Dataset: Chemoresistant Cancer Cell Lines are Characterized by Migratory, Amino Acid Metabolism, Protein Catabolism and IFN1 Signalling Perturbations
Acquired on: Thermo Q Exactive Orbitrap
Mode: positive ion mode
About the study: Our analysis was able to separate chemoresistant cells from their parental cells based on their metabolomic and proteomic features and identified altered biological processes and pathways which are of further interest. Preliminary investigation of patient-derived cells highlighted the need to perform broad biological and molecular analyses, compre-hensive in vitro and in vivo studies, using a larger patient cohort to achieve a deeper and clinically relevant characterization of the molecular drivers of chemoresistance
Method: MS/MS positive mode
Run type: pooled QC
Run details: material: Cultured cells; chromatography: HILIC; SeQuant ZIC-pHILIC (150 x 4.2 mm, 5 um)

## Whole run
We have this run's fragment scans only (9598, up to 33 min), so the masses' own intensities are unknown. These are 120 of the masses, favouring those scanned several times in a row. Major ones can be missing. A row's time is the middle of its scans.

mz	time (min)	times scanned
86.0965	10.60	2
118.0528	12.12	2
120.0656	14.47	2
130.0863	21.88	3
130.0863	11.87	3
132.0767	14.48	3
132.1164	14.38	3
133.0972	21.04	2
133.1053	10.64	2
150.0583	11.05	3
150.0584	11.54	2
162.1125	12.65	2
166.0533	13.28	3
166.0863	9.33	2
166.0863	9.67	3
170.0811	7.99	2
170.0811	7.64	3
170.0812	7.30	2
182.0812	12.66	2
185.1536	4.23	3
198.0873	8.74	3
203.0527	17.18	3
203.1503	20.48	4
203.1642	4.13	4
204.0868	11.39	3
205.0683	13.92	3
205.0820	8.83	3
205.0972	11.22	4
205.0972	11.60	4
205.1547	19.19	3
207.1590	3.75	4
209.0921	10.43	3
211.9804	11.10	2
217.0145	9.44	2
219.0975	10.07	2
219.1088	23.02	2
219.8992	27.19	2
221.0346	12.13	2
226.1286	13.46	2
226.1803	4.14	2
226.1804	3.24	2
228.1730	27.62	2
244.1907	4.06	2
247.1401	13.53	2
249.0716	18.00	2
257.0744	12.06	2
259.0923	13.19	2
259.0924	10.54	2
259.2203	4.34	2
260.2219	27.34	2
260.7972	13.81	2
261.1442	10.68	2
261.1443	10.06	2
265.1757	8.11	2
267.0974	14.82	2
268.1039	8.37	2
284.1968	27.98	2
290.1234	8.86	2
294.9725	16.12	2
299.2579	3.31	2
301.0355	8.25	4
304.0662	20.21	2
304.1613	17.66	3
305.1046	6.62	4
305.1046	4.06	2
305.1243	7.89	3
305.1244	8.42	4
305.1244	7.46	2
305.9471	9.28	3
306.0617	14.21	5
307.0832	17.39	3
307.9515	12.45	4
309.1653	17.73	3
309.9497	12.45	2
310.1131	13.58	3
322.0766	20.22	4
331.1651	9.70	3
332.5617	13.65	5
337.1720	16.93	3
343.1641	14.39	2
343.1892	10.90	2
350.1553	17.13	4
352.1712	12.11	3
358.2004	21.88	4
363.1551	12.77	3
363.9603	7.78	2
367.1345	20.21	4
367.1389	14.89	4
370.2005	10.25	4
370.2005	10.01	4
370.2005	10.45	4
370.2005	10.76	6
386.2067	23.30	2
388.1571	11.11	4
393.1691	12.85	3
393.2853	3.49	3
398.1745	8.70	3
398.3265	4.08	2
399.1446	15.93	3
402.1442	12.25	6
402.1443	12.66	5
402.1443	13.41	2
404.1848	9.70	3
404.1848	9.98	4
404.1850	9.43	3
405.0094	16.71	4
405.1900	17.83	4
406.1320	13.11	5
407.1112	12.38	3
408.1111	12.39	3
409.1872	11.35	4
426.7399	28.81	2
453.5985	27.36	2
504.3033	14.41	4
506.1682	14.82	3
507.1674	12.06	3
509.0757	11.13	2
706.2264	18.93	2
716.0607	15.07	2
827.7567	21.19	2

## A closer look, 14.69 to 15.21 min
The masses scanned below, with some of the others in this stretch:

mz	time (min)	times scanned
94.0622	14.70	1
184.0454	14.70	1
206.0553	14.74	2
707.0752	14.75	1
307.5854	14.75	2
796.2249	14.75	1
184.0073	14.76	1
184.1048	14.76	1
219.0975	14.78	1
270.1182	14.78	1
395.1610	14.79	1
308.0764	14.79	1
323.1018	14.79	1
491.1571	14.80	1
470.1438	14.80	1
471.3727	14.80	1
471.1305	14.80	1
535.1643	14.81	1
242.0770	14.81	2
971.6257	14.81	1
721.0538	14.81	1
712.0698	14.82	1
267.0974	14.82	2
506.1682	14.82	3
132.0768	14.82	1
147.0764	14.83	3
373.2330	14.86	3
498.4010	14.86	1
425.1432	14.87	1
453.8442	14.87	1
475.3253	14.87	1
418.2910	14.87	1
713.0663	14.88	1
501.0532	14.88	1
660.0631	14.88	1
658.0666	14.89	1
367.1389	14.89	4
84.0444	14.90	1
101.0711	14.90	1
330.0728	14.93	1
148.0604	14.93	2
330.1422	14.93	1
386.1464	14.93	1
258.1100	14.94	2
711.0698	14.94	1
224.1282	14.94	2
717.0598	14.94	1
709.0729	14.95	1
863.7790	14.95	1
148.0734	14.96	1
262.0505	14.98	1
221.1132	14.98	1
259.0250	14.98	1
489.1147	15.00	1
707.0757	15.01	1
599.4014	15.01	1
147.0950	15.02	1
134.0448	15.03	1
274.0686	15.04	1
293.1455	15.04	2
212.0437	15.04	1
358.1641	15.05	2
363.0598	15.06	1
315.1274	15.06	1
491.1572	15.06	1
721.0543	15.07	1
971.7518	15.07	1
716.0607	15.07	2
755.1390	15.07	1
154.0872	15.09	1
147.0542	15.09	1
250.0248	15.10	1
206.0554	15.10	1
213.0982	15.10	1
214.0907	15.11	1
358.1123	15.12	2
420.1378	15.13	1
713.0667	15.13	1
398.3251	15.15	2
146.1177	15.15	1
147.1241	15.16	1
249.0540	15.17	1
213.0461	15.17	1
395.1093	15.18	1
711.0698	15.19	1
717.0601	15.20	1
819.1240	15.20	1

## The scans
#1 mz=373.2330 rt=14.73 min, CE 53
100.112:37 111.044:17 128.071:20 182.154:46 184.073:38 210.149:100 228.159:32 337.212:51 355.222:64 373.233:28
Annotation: Formula C18H32N2O6 ([M+H]+), rings plus double bonds: 4. No structure assigned.
Peaks:
100.112: C6H14N+
111.044: C6H7O2+
128.071: C6H10NO2+
182.154: C11H20NO+ (loss of C7H13NO5)
210.149: C12H20NO2+ (loss of C6H13NO4)
228.159: C12H22NO3+ (loss of C6H11NO3)
337.212: C18H29N2O4+ (loss of 2 H2O)
355.222: C18H31N2O5+ (loss of H2O)
373.233: C18H33N2O6+ precursor

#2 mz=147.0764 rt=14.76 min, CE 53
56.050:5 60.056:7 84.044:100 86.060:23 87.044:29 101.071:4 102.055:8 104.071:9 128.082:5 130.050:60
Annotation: [M+H]+ of C5H10N2O3, probably Glutamine, NC(=O)CCC(N)C(=O)O. Likely class: Carboxylic acids and derivatives.
Peaks:
56.050: C3H6N+ (loss of C2H5NO3)
84.044: C4H6NO+ (loss of CH5NO2)
86.060: C4H8NO+ (loss of CH3NO2)
87.044: C4H7O2+ (loss of CH4N2O)
101.071: C4H9N2O+ (loss of CH2O2)
102.055: C4H8NO2+ (loss of CH3NO)
104.071: C4H10NO2+ (loss of HNCO)
130.050: C5H8NO3+ (loss of NH3)
Structure candidates for C5H10N2O3 [M+H]+, most likely first:
0.85 Glutamine, NC(=O)CCC(N)C(=O)O
0.15 something else

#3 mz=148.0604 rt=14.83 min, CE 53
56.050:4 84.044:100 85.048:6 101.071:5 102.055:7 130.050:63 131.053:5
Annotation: glutamic acid, C5H9NO4, [M+H]+, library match (level 2). SMILES NC(CCC(=O)O)C(=O)O. Compound class: Carboxylic acids and derivatives.
Peaks:
56.050: C3H6N+ (loss of C2H4O4)
84.044: C4H6NO+ (loss of CH2O2 + H2O)
102.055: C4H8NO2+ (loss of CH2O2)
130.050: C5H8NO3+ (loss of H2O)

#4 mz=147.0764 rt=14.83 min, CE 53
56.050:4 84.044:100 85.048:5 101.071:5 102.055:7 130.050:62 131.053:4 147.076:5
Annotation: Neutral formula C5H10N2O3 ([M+H]+); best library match Glutamine, SMILES N=C(O)CCC(N)C(=O)O. No standard was run, so an isomer is possible. (Carboxylic acids and derivatives).
Peaks:
56.050: C3H6N+ (loss of C2H5NO3)
84.044: C4H6NO+ (loss of CH5NO2)
101.071: C4H9N2O+ (loss of CH2O2)
102.055: C4H8NO2+ (loss of CH3NO)
130.050: C5H8NO3+ (loss of NH3)
147.076: C5H11N2O3+ precursor

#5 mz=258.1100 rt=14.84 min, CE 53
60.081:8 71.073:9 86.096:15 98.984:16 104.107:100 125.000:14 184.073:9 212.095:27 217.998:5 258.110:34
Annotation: Level 3: C8H20NO6P | [M+H]+ | Glycero-3-phosphocholine or isomer | C[N+](C)(C)CCOP(=O)([O-])OCC(O)CO. Class: Lipids and lipid-like molecules / Glycerophospholipids.
Peaks:
60.081: C3H10N+ (loss of C5H11O6P)
86.096: C5H12N+ (loss of C3H9O6P)
98.984: H4O4P+ (loss of C8H17NO2)
104.107: C5H14NO+ (loss of C3H7O5P)
125.000: C2H6O4P+ (loss of C6H15NO2)
184.073: C5H15NO4P+ (loss of C3H6O2)
258.110: C8H21NO6P+ precursor

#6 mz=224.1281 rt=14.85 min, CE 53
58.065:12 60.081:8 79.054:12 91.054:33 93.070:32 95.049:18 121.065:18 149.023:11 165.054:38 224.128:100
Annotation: Composition C12H18NO3+; not identified further.
Peaks:
58.065: C3H8N+ (loss of C9H10O3)
60.081: C3H10N+ (loss of C9H8O3)
79.054: C6H7+ (loss of C6H11NO3)
91.054: C7H7+ (loss of C5H11NO3)
93.070: C7H9+ (loss of C5H9NO3)
95.049: C6H7O+ (loss of C6H11NO2)
121.065: C8H9O+ (loss of C4H9NO2)
165.054: C9H9O3+ (loss of C3H9N)
224.128: C12H18NO3+ precursor
Structure candidates for C12H18NO3 [M]+, most likely first:
0.10 tyrosine betaine, C[N+](C)(C)C(Cc1ccc(O)cc1)C(=O)O
0.05 C[N+](C)(C)CC(OC(=O)O)c1ccccc1 (in silico)
0.85 something else

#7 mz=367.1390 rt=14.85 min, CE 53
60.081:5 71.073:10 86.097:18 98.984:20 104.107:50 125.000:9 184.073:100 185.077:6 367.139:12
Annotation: Best ion formula, uncertain: C10H29N2O8P2+.
Peaks:
60.081: C3H10N+
86.097: C5H12N+
98.984: H4O4P+
104.107: C5H14NO+
125.000: C2H6O4P+
184.073: C5H15NO4P+ (loss of C5H14NO4P)
367.139: C10H29N2O8P2+ precursor

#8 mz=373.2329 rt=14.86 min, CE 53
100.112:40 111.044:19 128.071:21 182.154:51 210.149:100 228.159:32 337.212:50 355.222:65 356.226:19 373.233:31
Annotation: Composition C18H33N2O6+; not identified further.
Peaks:
100.112: C6H14N+
111.044: C6H7O2+
128.071: C6H10NO2+
182.154: C11H20NO+ (loss of C7H13NO5)
210.149: C12H20NO2+ (loss of C6H13NO4)
228.159: C12H22NO3+ (loss of C6H11NO3)
337.212: C18H29N2O4+ (loss of 2 H2O)
355.222: C18H31N2O5+ (loss of H2O)
373.233: C18H33N2O6+ precursor

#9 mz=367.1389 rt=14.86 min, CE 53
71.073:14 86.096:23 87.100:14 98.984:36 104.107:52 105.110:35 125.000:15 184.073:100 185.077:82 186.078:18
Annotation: Best ion formula, uncertain: C10H29N2O8P2+.
Peaks:
86.096: C5H12N+
98.984: H4O4P+
104.107: C5H14NO+
125.000: C2H6O4P+
184.073: C5H15NO4P+ (loss of C5H14NO4P)

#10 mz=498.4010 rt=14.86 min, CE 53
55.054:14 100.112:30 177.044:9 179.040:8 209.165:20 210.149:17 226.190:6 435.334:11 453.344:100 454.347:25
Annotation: Best ion formula, uncertain: C25H56NO8+. This spectrum alone may not be enough to confirm it.
Peaks:
55.054: C4H7+
210.149: C12H20NO2+
453.344: C23H49O8+ (loss of C2H7N)

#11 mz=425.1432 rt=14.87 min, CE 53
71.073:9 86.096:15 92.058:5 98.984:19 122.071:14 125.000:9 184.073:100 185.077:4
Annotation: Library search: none. Formula candidates: C14H26N4O9P+ 0.85. The first would be C14H25N4O9P as [M+H]+. If C14H26N4O9P+: assigned ions: 184.073 C5H15NO4P+, 125.000 C2H6O4P+, 122.071 C6H8N3+, 98.984 H4O4P+, 86.096 C5H12N+.

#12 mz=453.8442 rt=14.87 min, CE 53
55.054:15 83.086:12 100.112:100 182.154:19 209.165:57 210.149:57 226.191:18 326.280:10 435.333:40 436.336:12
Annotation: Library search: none. No confident formula. Small ions: 100.112 C6H14N+, 83.086 C6H11+, 55.054 C4H7+. The spectrum may be mixed.

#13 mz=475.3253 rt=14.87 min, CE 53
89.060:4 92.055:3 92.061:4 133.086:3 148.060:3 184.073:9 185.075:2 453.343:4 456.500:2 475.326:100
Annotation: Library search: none. No confident formula. Small ions: 133.086 C6H13O3+, 89.060 C4H9O2+. Often a marker: 133.086 (polyethylene glycol unit), 89.060 (polyethylene glycol unit); isomers are possible.

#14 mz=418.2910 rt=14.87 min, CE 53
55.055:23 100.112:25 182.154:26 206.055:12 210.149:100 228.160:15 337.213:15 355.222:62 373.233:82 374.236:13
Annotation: Best ion formula, uncertain: C20H40N3O6+.
Peaks:
55.055: C4H7+
100.112: C6H14N+
182.154: C11H20NO+
210.149: C12H20NO2+
228.160: C12H22NO3+ (loss of C8H18N2O3)
337.213: C18H29N2O4+
373.233: C18H33N2O6+ (loss of C2H7N)

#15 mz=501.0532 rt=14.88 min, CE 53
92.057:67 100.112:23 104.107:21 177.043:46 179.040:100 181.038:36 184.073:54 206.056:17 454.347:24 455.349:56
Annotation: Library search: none. No confident formula. Small ions: 104.107 C5H14NO+, 100.112 C6H14N+. Often a marker: 104.107 (choline); isomers are possible.

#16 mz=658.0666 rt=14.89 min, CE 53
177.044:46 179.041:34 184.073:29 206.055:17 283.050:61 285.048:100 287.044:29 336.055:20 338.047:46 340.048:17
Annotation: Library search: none. No confident formula.

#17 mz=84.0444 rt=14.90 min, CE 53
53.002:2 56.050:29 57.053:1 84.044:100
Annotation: Composition C4H6NO+; not identified further. Possibly formed in the source.
Peaks:
53.002: C3HO+ (loss of CH5N)
56.050: C3H6N+ (loss of CO)
84.044: C4H6NO+ precursor

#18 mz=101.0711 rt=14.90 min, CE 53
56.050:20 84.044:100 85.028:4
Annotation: C4H9N2O+; most likely C4H8N2O as [M+H]+. No structure assigned. Likely class: Carboxylic acids and derivatives.
Peaks:
56.050: C3H6N+ (loss of CH3NO)
84.044: C4H6NO+ (loss of NH3)

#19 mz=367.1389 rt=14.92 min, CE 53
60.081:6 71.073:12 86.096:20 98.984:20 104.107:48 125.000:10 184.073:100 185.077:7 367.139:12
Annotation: Best ion formula, uncertain: C10H29N2O8P2+.
Peaks:
60.081: C3H10N+
86.096: C5H12N+
98.984: H4O4P+
104.107: C5H14NO+
125.000: C2H6O4P+
184.073: C5H15NO4P+ (loss of C5H14NO4P)
367.139: C10H29N2O8P2+ precursor

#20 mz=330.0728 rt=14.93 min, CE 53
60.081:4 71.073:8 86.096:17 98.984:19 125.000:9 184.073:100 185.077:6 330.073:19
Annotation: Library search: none. Formula candidates: C10H17N3NaO6S+ 0.42. Small ions: 86.096 C5H12N+. The spectrum may be mixed.

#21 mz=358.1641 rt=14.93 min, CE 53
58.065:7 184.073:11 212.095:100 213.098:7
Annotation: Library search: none. No confident formula. Small ions: 58.065 C3H8N+.

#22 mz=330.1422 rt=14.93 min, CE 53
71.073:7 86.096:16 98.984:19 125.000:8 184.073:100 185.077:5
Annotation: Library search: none. Formula candidates: C10H25N3O7P+ 0.85. The first would be C10H24N3O7P as [M+H]+. If C10H25N3O7P+: assigned product ions: 184.073 C5H15NO4P+, 125.000 C2H6O4P+, 98.984 H4O4P+, 86.096 C5H12N+.

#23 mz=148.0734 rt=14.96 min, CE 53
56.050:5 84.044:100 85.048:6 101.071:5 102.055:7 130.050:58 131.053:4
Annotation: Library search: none. No confident formula. Small ions: 102.055 C4H8NO2+, 84.044 C4H6NO+, 56.050 C3H6N+. Often a marker: 84.044 (glutamate or glutamine fragment); isomers are possible. The spectrum may be mixed.

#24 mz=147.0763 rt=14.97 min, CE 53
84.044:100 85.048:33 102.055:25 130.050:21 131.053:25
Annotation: [M+H]+ of C5H10N2O3, probably Glutamine, NC(=O)CCC(N)C(=O)O. Likely class: Carboxylic acids and derivatives.
Peaks:
84.044: C4H6NO+ (loss of CH5NO2)
102.055: C4H8NO2+ (loss of CH3NO)
130.050: C5H8NO3+ (loss of NH3)
Structure candidates for C5H10N2O3 [M+H]+, most likely first:
0.88 Glutamine, NC(=O)CCC(N)C(=O)O
0.12 something else

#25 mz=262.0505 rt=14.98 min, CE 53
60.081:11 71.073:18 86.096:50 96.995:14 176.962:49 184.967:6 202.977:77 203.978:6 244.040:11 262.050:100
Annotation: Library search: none. Formula candidates: C6H17NO6PS+ 0.37. Neutral losses: H2O to 244.040, C3H9N to 202.977. Small ions: 60.081 C3H10N+.

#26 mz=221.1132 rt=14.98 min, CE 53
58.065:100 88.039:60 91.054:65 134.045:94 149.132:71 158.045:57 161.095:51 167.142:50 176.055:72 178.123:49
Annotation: Best ion formula, uncertain: C8H17N2O5+. Likely class: Carboxylic acids and derivatives.
Peaks:
58.065: C3H8N+ (loss of C5H9NO5)
88.039: C3H6NO2+ (loss of C5H11NO3)
91.054: C7H7+
134.045: C4H8NO4+ (loss of C4H9NO)
158.045: C6H8NO4+
176.055: C6H10NO5+ (loss of C2H7N)
Structure candidates for C8H13NO5 [M+NH4]+, most likely first:
0.23 2-(butanoylamino)butanedioic acid, CCCC(=O)NC(CC(=O)O)C(=O)O
0.77 something else

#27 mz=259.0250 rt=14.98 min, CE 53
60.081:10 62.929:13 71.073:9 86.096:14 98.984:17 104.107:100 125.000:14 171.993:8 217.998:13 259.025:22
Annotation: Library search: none. No confident formula.

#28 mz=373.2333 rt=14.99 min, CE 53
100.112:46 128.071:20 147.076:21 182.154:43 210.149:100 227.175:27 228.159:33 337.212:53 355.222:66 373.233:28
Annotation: [M+H]+ of C18H32N2O6, probably O=C(O)CCCCC(=O)NCCCCCCNC(=O)CCCCC(=O)O.
Peaks:
100.112: C6H14N+
128.071: C6H10NO2+
147.076: C5H11N2O3+
182.154: C11H20NO+ (loss of C7H13NO5)
210.149: C12H20NO2+ (loss of C6H13NO4)
227.175: C12H23N2O2+ (loss of C6H10O4)
228.159: C12H22NO3+ from *CCCCCCNC(=O)CCCCC(=O)O
337.212: C18H29N2O4+ (loss of 2 H2O)
355.222: C18H31N2O5+ (loss of H2O)
373.233: C18H33N2O6+ precursor
Structure candidates for C18H32N2O6 [M+H]+, most likely first:
0.76 O=C(O)CCCCC(=O)NCCCCCCNC(=O)CCCCC(=O)O
0.24 something else

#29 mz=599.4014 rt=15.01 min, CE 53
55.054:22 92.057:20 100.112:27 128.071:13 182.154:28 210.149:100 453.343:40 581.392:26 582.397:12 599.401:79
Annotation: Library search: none. Formula candidates: C30H55N4O8+ 0.47. Neutral losses: H2O to 581.392, C6H10O4 to 453.343. Small ions: 128.071 C6H10NO2+, 100.112 C6H14N+, 55.054 C4H7+.

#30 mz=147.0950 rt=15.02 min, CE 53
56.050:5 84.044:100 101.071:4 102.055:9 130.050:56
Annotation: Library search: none. No confident formula. The spectrum may be mixed.

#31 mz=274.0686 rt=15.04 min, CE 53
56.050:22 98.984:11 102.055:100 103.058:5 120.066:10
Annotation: Best ion formula, uncertain: C7H17NO8P+.
Peaks:
56.050: C3H6N+
98.984: H4O4P+ (loss of C7H13NO4)
102.055: C4H8NO2+ (loss of C3H9O6P)
120.066: C4H10NO3+ (loss of C3H7O5P)
Structure candidates for C7H16NO8P [M+H]+, most likely first:
0.17 CC(OP(=O)(O)OCC(O)CO)C(N)C(=O)O (in silico)
0.83 something else

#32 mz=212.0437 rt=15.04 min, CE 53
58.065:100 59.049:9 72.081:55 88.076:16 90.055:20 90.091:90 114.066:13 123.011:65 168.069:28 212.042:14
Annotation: [M+H]+ of C4H10N3O5P; probably Phosphocreatine, CN(CC(=O)O)C(=N)NP(=O)(O)O or a near isomer. Likely class: Carboxylic acids and derivatives. The spectrum may be mixed.
Peaks:
58.065: C3H8N+ (loss of CH3N2O5P)
59.049: C3H7O+ (loss of CH4N3O4P)
72.081: C4H10N+ (loss of HN2O5P)
88.076: C4H10NO+ (loss of HN2O4P)
90.055: C3H8NO2+ (loss of CH3N2O3P)
114.066: C4H8N3O+ (loss of H3PO4)
212.042: C4H11N3O5P+ precursor
Structure candidates for C4H10N3O5P [M+H]+, most likely first:
0.43 Phosphocreatine, CN(CC(=O)O)C(=N)NP(=O)(O)O
0.57 something else

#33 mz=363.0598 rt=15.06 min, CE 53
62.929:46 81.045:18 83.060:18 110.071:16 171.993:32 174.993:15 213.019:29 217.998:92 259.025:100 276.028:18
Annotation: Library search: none. No confident formula. Small ions: 110.071 C5H8N3+, 83.060 C4H7N2+, 81.045 C4H5N2+. Often a marker: 110.071 (histidine immonium); isomers are possible.

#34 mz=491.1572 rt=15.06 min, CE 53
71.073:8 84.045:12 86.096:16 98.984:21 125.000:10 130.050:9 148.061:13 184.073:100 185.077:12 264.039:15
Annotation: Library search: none. No confident formula. Small ions: 148.061 C5H10NO4+, 130.050 C5H8NO3+, 86.096 C5H12N+, 84.045 C4H6NO+.

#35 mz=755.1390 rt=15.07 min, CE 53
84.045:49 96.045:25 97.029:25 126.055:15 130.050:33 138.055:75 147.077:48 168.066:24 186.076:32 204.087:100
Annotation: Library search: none. No confident formula. Small ions: 168.066 C8H10NO3+, 147.077 C5H11N2O3+, 138.055 C7H8NO2+, 130.050 C5H8NO3+, 126.055 C6H8NO2+, 97.029 C5H5O2+, 96.045 C5H6NO+, 84.045 C4H6NO+. Often a marker: 84.045 (glutamate or glutamine fragment); isomers are possible.

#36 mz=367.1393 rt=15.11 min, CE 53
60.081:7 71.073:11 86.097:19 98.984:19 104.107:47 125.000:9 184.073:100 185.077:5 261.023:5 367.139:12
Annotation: Best ion formula, uncertain: C10H29N2O8P2+.
Peaks:
60.081: C3H10N+
86.097: C5H12N+
98.984: H4O4P+
104.107: C5H14NO+
125.000: C2H6O4P+
184.073: C5H15NO4P+ (loss of C5H14NO4P)
367.139: C10H29N2O8P2+ precursor

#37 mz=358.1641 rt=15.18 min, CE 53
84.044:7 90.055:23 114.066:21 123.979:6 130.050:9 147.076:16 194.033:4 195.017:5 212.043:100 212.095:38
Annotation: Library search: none. No confident formula. Small ions: 147.076 C5H11N2O3+, 130.050 C5H8NO3+, 114.066 C4H8N3O+, 90.055 C3H8NO2+, 84.044 C4H6NO+. The spectrum may be mixed.

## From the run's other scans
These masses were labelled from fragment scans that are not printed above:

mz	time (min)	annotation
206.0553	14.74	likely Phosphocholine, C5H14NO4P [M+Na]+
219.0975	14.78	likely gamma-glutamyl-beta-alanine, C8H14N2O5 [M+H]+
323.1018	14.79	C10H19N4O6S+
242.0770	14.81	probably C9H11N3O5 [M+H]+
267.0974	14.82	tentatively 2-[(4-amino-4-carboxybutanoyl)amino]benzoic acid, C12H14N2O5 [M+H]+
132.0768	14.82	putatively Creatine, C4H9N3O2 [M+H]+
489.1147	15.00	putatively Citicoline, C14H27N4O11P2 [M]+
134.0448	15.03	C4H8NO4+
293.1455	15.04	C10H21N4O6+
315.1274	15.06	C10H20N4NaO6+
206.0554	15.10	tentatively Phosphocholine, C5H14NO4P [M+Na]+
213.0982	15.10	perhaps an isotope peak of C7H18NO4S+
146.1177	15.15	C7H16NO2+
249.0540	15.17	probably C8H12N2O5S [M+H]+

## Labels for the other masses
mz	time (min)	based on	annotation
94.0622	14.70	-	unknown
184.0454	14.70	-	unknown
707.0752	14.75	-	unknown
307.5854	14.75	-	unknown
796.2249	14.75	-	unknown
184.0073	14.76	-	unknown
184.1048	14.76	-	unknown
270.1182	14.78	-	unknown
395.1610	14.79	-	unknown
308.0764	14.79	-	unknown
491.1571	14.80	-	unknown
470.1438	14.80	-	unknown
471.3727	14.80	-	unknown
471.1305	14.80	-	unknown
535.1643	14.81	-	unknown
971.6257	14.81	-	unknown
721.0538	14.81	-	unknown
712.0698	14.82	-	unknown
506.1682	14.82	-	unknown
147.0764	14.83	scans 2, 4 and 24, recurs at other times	likely Glutamine, C5H10N2O3 [M+H]+ (perhaps background, or a peak's tail)
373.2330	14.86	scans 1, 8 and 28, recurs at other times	likely O=C(O)CCCCC(=O)NCCCCCCNC(=O)CCCCC(=O)O, C18H32N2O6 [M+H]+, usually a lab contaminant (perhaps background, or a peak's tail)
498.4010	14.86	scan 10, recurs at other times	tentatively C25H56NO8+ (perhaps background, or a peak's tail)
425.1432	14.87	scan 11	unknown
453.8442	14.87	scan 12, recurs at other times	unknown (perhaps background, or a peak's tail)
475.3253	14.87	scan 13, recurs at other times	unknown (perhaps background, or a peak's tail)
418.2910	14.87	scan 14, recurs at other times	tentatively C20H40N3O6+ (perhaps background, or a peak's tail)
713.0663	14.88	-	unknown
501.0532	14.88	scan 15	unknown
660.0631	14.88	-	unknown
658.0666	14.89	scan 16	unknown
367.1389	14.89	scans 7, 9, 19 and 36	tentatively C10H29N2O8P2+
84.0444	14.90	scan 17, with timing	probably [M+H-NH3]+ of the molecule that gives 101.0711 (C4H8N2O)
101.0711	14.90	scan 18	probably C4H8N2O [M+H]+
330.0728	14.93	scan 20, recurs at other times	unknown (perhaps background, or a peak's tail)
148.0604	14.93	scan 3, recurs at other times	putatively glutamic acid, C5H9NO4 [M+H]+ (perhaps background, or a peak's tail)
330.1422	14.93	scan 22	unknown
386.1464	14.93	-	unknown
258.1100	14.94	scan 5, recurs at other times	tentatively Glycero-3-phosphocholine or an isomer, C8H20NO6P [M+H]+ (perhaps background, or a peak's tail)
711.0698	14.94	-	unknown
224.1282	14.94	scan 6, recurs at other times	C12H18NO3+ (perhaps background, or a peak's tail)
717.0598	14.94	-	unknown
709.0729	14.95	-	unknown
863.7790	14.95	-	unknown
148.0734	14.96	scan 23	unknown
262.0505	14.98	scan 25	unknown
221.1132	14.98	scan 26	tentatively C8H17N2O5+
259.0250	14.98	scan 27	unknown
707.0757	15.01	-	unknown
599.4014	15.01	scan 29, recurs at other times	unknown (perhaps background, or a peak's tail)
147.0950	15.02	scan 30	unknown
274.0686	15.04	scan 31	tentatively C7H17NO8P+
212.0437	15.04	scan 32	likely Phosphocreatine or an isomer, C4H10N3O5P [M+H]+ (the spectrum may be mixed)
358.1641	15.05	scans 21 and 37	unknown
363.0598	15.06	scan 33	unknown
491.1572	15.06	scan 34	unknown
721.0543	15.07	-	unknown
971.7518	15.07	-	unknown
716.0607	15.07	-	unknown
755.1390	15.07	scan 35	unknown
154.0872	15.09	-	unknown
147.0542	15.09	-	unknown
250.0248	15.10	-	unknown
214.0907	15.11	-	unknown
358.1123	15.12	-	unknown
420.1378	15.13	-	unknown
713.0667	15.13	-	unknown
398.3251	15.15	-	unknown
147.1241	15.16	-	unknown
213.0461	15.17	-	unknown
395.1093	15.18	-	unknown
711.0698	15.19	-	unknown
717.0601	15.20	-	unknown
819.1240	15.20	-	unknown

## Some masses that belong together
- At 14.90 min, 2 masses probably come from one molecule, C4H8N2O: 101.0711 [M+H]+ and 84.0444 [M+H-NH3]+.